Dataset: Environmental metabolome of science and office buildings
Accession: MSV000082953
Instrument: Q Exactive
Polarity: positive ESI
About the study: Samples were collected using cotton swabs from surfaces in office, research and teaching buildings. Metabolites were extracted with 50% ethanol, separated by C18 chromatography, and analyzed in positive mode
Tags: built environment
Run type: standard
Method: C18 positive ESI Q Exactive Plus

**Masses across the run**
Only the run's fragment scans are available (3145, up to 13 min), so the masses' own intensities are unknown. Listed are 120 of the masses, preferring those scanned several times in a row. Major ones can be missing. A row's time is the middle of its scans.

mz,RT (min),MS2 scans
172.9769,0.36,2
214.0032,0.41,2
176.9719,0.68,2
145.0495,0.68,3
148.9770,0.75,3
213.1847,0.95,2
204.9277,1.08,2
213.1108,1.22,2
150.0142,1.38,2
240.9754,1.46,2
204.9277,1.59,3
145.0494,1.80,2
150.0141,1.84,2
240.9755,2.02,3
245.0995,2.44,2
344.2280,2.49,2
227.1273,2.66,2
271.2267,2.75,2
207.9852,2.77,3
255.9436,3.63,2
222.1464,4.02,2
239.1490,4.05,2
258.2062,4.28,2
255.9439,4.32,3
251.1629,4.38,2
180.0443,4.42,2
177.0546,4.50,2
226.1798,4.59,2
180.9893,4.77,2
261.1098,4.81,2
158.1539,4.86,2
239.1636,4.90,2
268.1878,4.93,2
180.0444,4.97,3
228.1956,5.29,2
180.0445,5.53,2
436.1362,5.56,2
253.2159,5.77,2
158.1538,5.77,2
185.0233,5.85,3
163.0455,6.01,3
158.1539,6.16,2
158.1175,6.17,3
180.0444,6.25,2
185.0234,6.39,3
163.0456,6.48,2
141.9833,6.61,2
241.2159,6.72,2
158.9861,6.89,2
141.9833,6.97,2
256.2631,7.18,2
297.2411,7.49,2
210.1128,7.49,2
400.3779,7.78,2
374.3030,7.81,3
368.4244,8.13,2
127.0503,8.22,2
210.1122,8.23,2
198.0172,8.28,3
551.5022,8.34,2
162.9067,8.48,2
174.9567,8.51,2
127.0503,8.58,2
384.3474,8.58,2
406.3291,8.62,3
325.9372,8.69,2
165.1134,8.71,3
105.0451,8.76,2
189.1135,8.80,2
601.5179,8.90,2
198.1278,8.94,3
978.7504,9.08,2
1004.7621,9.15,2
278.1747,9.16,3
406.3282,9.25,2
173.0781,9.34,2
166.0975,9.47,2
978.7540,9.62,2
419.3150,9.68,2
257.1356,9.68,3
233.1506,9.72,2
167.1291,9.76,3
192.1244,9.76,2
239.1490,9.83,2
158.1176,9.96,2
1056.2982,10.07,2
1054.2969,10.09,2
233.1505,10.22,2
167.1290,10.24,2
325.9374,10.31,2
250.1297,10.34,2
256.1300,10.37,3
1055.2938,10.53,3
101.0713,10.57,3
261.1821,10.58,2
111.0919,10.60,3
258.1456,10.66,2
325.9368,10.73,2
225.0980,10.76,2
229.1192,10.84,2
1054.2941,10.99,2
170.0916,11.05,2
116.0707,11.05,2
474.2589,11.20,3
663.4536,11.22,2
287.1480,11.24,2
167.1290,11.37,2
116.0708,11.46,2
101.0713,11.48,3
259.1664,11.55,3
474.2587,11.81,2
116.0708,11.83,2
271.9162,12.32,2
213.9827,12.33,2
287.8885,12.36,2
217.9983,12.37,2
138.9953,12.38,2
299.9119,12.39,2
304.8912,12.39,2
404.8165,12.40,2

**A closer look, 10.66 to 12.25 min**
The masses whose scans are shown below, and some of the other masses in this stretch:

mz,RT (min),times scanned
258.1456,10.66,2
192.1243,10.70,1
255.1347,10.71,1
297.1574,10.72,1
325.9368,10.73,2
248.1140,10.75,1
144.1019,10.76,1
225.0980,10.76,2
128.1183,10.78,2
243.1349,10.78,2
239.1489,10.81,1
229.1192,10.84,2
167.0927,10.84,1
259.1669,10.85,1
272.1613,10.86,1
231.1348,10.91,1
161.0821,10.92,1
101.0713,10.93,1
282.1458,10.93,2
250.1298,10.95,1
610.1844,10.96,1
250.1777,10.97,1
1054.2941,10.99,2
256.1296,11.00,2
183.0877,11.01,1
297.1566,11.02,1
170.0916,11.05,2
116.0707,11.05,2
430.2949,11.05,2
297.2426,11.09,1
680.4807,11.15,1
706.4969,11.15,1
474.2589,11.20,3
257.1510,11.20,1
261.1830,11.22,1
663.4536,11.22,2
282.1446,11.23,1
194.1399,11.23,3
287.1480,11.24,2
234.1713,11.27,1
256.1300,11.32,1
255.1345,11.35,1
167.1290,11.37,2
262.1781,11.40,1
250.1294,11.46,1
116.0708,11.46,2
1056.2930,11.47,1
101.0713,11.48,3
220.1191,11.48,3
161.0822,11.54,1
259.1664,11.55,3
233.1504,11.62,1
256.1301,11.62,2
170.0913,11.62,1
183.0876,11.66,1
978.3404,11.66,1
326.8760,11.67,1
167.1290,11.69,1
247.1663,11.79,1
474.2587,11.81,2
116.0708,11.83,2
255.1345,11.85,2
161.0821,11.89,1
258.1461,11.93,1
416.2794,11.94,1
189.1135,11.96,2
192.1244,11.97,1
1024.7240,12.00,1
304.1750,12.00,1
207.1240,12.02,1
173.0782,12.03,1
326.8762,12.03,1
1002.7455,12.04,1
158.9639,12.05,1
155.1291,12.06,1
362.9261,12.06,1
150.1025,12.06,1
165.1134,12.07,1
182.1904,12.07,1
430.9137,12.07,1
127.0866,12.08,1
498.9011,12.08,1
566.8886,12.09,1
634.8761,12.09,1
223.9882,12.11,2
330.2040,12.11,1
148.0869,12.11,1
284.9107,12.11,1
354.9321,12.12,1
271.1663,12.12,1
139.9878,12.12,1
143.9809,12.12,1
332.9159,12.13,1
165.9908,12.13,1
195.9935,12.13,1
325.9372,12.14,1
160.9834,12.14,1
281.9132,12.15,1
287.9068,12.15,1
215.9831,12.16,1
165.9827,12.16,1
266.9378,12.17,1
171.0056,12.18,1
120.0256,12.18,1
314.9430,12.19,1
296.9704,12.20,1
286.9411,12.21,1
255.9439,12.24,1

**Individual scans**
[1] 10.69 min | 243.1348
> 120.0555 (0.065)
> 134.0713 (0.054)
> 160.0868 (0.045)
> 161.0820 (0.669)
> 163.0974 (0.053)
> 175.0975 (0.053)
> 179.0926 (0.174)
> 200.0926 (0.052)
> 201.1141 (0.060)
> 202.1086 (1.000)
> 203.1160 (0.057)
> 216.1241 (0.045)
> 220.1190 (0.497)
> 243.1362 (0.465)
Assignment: The ion is C12H15N6+. This ion alone may not settle the call.

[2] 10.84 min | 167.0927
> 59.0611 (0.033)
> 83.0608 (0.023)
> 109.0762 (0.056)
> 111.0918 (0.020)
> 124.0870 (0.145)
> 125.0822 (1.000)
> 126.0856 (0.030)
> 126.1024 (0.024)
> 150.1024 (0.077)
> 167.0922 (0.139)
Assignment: Fragments: 125.0822 C5H9N4+, 124.0870 C6H10N3+, 109.0762 C6H9N2+. Ion C7H11N4O+, likely [M+H]+ of C7H10N4O; structure open.
Structure candidates for C7H10N4O [M+H]+, most likely first: CC(=O)Nc1nc(C)nc(C)n1 (in silico) (0.06); CC(=O)Nc1nnc(C)c(C)n1 (in silico) (0.05); N-[6-(methylamino)pyrimidin-4-yl]acetamide, CNc1cc(NC(C)=O)ncn1 (0.04); none of these (0.85)

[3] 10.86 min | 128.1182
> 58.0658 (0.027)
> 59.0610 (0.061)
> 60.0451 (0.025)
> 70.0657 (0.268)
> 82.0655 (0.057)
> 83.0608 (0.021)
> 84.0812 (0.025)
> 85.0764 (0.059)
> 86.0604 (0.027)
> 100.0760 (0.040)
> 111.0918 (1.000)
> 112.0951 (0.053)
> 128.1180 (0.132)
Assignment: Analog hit: 1-Methylhistamine | Cn1cnc(CCN)c1 | [M+H]+ | delta +2.0157 | +H2. (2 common, 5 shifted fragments) Ion C6H14N3+, neutral C6H13N3. Treat the relationship as a lead only.

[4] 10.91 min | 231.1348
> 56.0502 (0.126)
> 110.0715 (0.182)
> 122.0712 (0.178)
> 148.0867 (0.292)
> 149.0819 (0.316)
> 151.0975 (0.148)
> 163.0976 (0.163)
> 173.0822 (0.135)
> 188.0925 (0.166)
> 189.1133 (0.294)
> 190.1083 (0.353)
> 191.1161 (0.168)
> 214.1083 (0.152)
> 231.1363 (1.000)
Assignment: The ion is C11H15N6+. This ion alone may not settle the call.

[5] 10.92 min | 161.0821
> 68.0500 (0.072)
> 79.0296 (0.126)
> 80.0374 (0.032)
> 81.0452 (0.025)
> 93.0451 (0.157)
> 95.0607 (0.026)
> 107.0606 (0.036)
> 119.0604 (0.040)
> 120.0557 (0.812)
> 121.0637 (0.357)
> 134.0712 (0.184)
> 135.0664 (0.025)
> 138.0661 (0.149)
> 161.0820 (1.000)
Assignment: The ion is C8H9N4+.

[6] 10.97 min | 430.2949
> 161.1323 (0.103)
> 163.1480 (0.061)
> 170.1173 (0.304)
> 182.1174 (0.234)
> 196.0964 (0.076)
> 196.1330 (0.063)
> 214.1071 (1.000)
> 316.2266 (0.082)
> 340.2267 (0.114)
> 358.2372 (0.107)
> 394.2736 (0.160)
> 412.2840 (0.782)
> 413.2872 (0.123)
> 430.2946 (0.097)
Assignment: Assigned ions: 214.1071 C10H16NO4+, 182.1174 C10H16NO2+, 170.1173 C9H16NO2+. [M+H]+ of C26H39NO4, probably CCC(C)c1c(O)c(C(=O)C2C3C(C)CC(C)CC3C=CC2C2(C)OC2C)c(O)n1C.
Structure candidates for C26H39NO4 [M+H]+, most likely first: CCC(C)c1c(O)c(C(=O)C2C3C(C)CC(C)CC3C=CC2C2(C)OC2C)c(O)n1C (0.74); C=C(C(C)O)C1C=CC2CC(C)CC(C)C2C1C(O)=C1C(=O)C(C(C)CC)N(C)C1=O (0.08); CC1=CC2CC(C)CC(C)C2C(C(=O)C2=C(O)C(C(C)C)N(C)C2=O)C1C1(C)OC1C (0.03); none of these (0.15)

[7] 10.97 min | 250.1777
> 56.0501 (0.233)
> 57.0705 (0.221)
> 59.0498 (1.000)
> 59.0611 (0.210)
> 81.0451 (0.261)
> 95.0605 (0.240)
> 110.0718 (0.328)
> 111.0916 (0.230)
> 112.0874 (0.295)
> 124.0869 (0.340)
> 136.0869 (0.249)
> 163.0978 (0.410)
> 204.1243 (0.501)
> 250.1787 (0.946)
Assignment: The ion is C13H25NNaO2+. This ion alone may not settle the call.

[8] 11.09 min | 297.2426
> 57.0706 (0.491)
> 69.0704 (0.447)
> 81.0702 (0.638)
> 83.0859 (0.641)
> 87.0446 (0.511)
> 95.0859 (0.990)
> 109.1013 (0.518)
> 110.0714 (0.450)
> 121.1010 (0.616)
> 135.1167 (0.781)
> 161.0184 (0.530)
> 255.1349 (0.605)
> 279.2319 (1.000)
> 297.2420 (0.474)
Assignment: The ion is C18H33O3+.

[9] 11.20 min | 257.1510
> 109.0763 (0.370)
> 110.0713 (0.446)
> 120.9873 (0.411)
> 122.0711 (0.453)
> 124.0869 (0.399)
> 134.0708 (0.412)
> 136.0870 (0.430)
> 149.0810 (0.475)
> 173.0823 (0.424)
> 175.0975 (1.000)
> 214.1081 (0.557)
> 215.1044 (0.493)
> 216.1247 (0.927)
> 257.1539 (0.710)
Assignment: The ion is C13H17N6+. This ion alone may not settle the call.

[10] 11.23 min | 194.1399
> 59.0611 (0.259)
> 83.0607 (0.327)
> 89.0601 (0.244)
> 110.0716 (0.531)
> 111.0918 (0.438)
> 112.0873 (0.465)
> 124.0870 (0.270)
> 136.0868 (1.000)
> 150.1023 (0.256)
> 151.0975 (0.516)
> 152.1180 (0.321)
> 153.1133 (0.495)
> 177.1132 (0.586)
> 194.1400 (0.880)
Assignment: Best ion formula, uncertain: C9H16N5+.

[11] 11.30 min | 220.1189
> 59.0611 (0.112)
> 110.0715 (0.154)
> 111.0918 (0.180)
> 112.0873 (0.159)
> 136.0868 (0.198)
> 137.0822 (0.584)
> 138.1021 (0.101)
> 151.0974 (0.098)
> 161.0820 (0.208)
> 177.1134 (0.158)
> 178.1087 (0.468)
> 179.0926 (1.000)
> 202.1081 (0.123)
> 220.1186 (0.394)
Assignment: Peaks explained: 179.0926 C8H11N4O+, 178.1087 C8H12N5+, 161.0820 C8H9N4+, 137.0822 C6H9N4+. Best ion formula, uncertain: C10H14N5O+.

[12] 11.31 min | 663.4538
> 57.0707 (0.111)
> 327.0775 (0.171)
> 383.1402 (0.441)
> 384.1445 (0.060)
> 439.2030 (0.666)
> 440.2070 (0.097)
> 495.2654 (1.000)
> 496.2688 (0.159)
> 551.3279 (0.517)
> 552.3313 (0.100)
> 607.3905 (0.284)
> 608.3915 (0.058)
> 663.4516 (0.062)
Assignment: Assigned product ions: 607.3905 C38H56O4P+, 551.3279 C34H48O4P+, 495.2654 C30H40O4P+, 439.2030 C26H32O4P+. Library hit: Tris(2,4-di-tert-butylphenyl)phosphate; C42H63O4P; [M+H]+; CC(C)(C)c1ccc(OP(=O)(Oc2ccc(C(C)(C)C)cc2C(C)(C)C)Oc2ccc(C(C)(C)C)cc2C(C)(C)C)c(C(C)(C)C)c1. A positional isomer or stereoisomer could give the same spectrum.

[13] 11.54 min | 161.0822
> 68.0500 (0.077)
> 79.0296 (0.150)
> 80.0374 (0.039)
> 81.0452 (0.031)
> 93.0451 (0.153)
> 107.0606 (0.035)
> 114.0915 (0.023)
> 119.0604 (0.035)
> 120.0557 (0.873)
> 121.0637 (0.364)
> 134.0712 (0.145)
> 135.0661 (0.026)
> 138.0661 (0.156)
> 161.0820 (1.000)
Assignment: The ion is C8H9N4+.

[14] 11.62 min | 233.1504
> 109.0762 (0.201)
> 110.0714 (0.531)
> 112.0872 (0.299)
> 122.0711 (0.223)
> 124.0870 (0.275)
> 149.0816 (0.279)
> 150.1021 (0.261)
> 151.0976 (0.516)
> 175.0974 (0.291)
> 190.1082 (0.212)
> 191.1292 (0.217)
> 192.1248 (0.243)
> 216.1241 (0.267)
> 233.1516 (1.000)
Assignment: The ion is C11H17N6+. This ion alone may not settle the call.

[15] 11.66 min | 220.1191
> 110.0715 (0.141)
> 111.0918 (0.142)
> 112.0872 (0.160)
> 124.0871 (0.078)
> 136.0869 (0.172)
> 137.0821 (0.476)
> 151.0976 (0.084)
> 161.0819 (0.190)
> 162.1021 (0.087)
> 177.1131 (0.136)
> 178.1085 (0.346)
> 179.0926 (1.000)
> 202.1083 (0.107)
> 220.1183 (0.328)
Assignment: Peaks explained: 179.0926 C8H11N4O+, 137.0821 C6H9N4+. Best ion formula, uncertain: C10H14N5O+.

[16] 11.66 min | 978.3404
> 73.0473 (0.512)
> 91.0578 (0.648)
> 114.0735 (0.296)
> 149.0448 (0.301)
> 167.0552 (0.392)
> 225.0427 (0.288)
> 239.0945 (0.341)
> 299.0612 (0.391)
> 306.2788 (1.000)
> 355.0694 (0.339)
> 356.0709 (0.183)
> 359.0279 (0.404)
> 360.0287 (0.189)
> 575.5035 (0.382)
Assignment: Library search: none. Formula: undetermined. Small ions: 149.0448 C5H9O5+.

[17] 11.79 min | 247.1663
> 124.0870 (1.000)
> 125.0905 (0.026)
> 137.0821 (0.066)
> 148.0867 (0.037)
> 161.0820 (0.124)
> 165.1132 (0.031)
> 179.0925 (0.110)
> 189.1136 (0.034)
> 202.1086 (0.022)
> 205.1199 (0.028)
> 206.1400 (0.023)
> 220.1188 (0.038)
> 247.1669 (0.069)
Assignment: Assigned product ions: 161.0820 C8H9N4+, 137.0821 C6H9N4+, 124.0870 C6H10N3+. The ion is C12H19N6+.

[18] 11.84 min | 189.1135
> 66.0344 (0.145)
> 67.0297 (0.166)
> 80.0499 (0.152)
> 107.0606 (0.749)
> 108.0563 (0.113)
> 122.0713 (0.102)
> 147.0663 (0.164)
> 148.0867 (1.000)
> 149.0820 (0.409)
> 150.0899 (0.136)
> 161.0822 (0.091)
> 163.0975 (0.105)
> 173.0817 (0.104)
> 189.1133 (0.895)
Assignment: The ion is C10H13N4+.

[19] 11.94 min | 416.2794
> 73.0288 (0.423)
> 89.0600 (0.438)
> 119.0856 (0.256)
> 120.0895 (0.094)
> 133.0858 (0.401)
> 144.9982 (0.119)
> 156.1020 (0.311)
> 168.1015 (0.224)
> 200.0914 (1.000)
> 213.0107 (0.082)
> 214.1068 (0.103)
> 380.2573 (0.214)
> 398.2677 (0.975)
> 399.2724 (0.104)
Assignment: Peaks explained: 200.0914 C9H14NO4+, 156.1020 C8H14NO2+, 73.0288 C3H5O2+. Ion C25H38NO4+, likely [M+H]+ of C25H37NO4; structure open.
Structure candidates for C25H37NO4 [M+H]+, most likely first: CC1CC(C)C2C(C=CC(C3(C)OC3C)C2C(=O)C2=C(O)C(C(C)C)N(C)C2=O)C1 (0.27); none of these (0.73)

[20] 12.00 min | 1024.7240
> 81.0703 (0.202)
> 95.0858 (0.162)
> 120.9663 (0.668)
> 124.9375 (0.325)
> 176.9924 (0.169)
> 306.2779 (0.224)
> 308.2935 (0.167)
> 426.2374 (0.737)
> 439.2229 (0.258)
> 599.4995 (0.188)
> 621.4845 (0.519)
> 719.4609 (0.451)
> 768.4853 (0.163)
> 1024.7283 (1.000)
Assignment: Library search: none. Formula: undetermined. Small ions: 95.0858 C7H11+, 81.0703 C6H9+.

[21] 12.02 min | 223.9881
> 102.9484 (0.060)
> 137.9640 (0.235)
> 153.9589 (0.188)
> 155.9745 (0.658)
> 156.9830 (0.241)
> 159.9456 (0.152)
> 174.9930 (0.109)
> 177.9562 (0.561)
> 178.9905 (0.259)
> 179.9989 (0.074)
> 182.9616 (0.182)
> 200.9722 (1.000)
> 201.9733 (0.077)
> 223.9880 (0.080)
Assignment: Reads as inorganic or metal-containing ion.

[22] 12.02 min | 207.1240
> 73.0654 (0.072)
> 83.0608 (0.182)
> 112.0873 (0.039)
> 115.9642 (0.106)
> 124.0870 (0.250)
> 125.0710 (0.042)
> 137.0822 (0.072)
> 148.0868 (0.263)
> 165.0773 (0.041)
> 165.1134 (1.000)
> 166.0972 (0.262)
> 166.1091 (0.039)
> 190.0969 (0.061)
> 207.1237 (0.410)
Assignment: The ion is C10H15N4O+.

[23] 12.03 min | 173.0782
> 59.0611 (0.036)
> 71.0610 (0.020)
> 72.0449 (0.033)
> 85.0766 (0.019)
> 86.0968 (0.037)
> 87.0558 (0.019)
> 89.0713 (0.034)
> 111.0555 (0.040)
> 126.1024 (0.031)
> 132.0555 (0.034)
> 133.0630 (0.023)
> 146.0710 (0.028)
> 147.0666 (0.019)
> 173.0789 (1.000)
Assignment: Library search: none. Formula: undetermined. Small ions: 111.0555 C5H7N2O+.

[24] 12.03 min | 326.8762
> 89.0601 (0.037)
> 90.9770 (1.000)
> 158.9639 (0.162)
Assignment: Reads as inorganic or metal-containing ion.

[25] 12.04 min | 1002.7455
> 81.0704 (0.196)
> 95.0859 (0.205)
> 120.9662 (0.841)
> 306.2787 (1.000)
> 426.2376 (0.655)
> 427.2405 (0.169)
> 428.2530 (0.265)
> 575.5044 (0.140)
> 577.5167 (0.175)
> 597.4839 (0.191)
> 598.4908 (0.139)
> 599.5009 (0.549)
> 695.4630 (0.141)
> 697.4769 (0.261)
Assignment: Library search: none. Formula: undetermined. Small ions: 95.0859 C7H11+, 81.0704 C6H9+.

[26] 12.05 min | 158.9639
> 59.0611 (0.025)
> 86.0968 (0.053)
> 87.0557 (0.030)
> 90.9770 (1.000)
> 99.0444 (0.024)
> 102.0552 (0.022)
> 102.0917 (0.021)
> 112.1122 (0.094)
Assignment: Reads as salt cluster ion. A better scan would help confirm this.

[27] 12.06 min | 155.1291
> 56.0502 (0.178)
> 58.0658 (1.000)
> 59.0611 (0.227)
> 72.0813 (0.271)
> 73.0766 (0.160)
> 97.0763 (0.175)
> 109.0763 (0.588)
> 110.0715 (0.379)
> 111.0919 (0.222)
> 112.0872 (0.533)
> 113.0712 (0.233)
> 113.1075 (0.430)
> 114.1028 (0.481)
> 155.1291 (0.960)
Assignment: Fragment formulas: 114.1028 C5H12N3+, 113.1075 C6H13N2+, 112.0872 C5H10N3+, 110.0715 C5H8N3+, 109.0763 C6H9N2+, 58.0658 C3H8N+. The ion is C7H15N4+.

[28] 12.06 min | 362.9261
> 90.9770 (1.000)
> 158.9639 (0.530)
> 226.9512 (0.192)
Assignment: Reads as salt cluster ion.

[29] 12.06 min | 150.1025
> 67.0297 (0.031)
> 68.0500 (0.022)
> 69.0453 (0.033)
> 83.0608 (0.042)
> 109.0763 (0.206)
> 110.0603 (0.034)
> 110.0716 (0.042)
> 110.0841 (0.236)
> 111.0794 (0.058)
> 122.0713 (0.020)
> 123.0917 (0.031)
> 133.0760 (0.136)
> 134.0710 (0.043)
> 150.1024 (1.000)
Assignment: The ion is C8H12N3+.

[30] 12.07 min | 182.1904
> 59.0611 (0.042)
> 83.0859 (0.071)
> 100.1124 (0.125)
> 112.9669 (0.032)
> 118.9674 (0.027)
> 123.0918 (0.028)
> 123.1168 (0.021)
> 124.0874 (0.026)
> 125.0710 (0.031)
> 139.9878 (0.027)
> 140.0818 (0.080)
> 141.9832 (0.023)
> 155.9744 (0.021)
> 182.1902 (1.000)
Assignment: Fragment formulas: 123.1168 C9H15+, 100.1124 C6H14N+, 83.0859 C6H11+. The ion is C12H24N+.

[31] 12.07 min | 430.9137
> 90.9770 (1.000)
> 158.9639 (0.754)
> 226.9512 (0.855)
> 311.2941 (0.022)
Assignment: Reads as salt cluster ion.

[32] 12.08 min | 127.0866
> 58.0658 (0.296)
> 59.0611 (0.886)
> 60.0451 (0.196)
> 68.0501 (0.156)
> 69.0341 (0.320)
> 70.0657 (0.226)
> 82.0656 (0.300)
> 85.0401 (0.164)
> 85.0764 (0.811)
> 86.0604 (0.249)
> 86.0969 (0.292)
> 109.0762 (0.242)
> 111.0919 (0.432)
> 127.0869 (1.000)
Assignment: Assigned product ions: 85.0764 C4H9N2+, 82.0656 C5H8N+, 69.0341 C4H5O+, 59.0611 C2H7N2+. Ion C6H11N2O+, likely [M+H]+ of C6H10N2O; structure open.

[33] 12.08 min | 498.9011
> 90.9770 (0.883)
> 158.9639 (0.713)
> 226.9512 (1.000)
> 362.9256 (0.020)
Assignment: Reads as salt cluster ion.

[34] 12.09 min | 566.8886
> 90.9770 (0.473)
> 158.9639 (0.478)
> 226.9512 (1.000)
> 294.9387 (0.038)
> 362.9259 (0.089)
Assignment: Reads as salt cluster ion.

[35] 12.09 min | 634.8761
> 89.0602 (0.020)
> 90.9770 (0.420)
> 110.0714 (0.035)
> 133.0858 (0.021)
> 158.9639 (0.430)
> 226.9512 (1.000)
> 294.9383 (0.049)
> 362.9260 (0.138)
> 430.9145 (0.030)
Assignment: Reads as salt cluster ion.

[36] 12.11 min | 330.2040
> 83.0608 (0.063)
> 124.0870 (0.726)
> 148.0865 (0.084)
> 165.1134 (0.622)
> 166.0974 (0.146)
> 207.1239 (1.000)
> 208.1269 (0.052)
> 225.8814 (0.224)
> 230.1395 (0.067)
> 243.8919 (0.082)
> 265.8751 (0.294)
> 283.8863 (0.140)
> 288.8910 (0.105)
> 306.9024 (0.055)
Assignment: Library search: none. Formula: undetermined. Small ions: 166.0974 C8H12N3O+, 165.1134 C8H13N4+, 124.0870 C6H10N3+, 83.0608 C4H7N2+.

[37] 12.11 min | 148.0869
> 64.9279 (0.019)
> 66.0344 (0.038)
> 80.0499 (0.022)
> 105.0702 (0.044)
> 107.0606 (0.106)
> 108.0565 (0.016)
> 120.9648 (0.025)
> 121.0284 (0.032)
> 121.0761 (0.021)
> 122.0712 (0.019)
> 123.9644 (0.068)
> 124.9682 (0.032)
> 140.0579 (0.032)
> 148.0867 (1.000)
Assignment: Fragment formulas: 121.0761 C7H9N2+, 107.0606 C6H7N2+, 80.0499 C5H6N+, 66.0344 C4H4N+. The ion is C8H10N3+.

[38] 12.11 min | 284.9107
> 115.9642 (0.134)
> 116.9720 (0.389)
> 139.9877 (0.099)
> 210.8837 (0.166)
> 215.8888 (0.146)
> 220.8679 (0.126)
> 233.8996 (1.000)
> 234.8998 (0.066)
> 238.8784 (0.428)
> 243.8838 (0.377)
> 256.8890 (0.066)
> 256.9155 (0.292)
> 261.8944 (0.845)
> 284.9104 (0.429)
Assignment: Reads as inorganic or metal-containing ion.

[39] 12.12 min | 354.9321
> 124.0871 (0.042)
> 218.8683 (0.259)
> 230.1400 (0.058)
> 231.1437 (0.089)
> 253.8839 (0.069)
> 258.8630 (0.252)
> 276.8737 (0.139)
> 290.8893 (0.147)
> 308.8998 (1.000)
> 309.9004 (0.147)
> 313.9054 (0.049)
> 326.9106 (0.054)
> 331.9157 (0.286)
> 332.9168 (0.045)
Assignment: Reads as inorganic or metal-containing ion.

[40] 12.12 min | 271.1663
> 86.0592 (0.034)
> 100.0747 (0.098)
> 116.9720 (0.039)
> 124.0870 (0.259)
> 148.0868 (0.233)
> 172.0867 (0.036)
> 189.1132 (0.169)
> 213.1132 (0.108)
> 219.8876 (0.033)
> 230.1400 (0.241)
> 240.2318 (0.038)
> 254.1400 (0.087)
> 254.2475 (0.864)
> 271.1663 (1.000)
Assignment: The ion is C14H19N6+. This ion alone may not settle the call.

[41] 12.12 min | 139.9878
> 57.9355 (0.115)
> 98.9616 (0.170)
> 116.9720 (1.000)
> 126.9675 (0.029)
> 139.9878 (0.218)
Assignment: Reads as inorganic or metal-containing ion.

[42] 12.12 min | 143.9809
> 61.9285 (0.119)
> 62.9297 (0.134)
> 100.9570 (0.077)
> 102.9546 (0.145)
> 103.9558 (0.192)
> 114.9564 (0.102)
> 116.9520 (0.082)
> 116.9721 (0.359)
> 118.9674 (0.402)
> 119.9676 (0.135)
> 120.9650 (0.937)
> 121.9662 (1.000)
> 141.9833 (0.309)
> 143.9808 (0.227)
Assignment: Reads as inorganic or metal-containing ion.

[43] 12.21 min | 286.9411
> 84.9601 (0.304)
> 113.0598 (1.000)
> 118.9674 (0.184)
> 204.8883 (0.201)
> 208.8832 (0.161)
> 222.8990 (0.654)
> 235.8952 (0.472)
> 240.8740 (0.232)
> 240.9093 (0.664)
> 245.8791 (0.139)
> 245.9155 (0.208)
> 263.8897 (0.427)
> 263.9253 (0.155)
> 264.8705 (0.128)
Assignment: Reads as inorganic or metal-containing ion.

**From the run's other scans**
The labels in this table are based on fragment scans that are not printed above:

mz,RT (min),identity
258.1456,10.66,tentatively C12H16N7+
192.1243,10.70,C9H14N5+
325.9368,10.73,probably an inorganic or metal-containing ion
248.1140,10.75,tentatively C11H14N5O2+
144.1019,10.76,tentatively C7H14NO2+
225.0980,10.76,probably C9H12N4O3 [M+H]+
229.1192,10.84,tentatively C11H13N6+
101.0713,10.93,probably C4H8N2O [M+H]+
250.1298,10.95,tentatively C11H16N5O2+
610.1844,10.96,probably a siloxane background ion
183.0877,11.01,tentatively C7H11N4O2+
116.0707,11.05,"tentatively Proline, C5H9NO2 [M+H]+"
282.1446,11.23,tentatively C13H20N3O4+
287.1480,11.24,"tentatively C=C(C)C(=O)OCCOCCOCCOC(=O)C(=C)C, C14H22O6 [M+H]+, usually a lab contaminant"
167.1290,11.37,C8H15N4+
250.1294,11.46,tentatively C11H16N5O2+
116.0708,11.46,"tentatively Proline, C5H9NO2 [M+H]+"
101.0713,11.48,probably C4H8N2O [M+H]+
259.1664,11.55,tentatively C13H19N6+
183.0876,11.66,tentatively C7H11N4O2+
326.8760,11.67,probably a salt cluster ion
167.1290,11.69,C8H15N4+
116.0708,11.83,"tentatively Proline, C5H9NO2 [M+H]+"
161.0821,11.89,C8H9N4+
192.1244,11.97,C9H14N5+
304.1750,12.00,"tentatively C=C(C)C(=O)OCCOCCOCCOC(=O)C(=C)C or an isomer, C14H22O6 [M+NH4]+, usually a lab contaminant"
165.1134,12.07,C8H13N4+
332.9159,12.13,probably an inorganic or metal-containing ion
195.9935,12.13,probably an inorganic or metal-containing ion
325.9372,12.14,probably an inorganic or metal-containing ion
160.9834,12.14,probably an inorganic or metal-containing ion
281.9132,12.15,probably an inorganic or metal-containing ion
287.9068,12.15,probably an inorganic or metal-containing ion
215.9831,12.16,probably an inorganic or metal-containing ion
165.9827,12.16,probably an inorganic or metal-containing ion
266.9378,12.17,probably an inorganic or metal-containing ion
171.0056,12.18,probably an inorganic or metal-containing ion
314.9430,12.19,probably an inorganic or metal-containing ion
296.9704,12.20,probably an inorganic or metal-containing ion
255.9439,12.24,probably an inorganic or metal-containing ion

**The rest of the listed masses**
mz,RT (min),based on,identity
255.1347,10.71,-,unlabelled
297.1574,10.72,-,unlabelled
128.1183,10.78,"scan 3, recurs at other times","probably C6H13N3 [M+H]+ (perhaps background, or a peak's tail)"
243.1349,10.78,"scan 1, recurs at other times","probably C12H15N6+ (perhaps background, or a peak's tail)"
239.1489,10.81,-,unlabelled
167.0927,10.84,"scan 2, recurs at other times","probably C7H10N4O [M+H]+ (perhaps background, or a peak's tail)"
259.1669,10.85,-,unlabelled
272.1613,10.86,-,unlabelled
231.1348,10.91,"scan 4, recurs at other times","probably C11H15N6+ (perhaps background, or a peak's tail)"
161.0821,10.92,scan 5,C8H9N4+
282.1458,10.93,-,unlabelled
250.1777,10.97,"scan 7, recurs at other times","probably C13H25NNaO2+ (perhaps background, or a peak's tail)"
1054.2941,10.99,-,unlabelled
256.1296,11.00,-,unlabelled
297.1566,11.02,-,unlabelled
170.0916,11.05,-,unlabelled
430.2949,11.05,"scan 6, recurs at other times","likely CCC(C)c1c(O)c(C(=O)C2C3C(C)CC(C)CC3C=CC2C2(C)OC2C)c(O)n1C, C26H39NO4 [M+H]+ (perhaps background, or a peak's tail)"
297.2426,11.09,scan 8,C18H33O3+
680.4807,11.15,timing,"probably [M+NH4]+ of the molecule that gives 663.4536 (putatively Tris(2,4-di-tert-butylphenyl)phosphate), usually a lab contaminant"
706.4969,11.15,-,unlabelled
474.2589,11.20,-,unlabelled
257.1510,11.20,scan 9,probably C13H17N6+
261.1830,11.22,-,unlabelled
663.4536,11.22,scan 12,"putatively Tris(2,4-di-tert-butylphenyl)phosphate, C42H63O4P [M+H]+, usually a lab contaminant"
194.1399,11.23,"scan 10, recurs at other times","tentatively C9H16N5+ (perhaps background, or a peak's tail)"
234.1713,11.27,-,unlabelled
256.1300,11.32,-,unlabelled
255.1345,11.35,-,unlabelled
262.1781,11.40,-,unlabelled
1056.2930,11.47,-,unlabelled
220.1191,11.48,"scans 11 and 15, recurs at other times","tentatively C10H14N5O+ (perhaps background, or a peak's tail)"
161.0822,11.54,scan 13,C8H9N4+
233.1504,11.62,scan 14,probably C11H17N6+
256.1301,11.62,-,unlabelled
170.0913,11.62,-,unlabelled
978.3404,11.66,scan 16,unlabelled
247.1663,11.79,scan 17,C12H19N6+
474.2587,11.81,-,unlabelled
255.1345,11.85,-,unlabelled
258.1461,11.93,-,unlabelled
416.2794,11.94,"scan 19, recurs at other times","probably C25H37NO4 [M+H]+ (perhaps background, or a peak's tail)"
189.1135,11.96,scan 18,C10H13N4+
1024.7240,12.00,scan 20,unlabelled
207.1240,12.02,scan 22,C10H15N4O+
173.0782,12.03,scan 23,unlabelled
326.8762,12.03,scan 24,probably an inorganic or metal-containing ion
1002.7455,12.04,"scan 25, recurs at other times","unlabelled (perhaps background, or a peak's tail)"
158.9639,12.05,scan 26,probably a salt cluster ion
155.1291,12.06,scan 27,C7H15N4+
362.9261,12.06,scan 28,probably a salt cluster ion
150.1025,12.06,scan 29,C8H12N3+
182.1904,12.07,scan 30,probably C12H24N+
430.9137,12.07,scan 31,probably a salt cluster ion
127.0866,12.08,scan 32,probably C6H10N2O [M+H]+
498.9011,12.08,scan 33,probably a salt cluster ion
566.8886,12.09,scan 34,probably a salt cluster ion
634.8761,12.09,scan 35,probably a salt cluster ion
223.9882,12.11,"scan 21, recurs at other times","probably an inorganic or metal-containing ion (perhaps background, or a peak's tail)"
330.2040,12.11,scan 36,unlabelled
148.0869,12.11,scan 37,probably C8H10N3+
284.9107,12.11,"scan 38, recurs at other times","probably an inorganic or metal-containing ion (perhaps background, or a peak's tail)"
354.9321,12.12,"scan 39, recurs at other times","probably an inorganic or metal-containing ion (perhaps background, or a peak's tail)"
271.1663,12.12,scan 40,probably C14H19N6+
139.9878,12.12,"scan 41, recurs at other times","probably an inorganic or metal-containing ion (perhaps background, or a peak's tail)"
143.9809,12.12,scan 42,probably an inorganic or metal-containing ion
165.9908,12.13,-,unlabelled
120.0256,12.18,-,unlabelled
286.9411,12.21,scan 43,probably an inorganic or metal-containing ion

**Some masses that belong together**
- At 11.22 min, 2 masses probably come from one molecule, putatively Tris(2,4-di-tert-butylphenyl)phosphate (C42H63O4P), usually a lab contaminant: 663.4536 [M+H]+ and 680.4807 [M+NH4]+.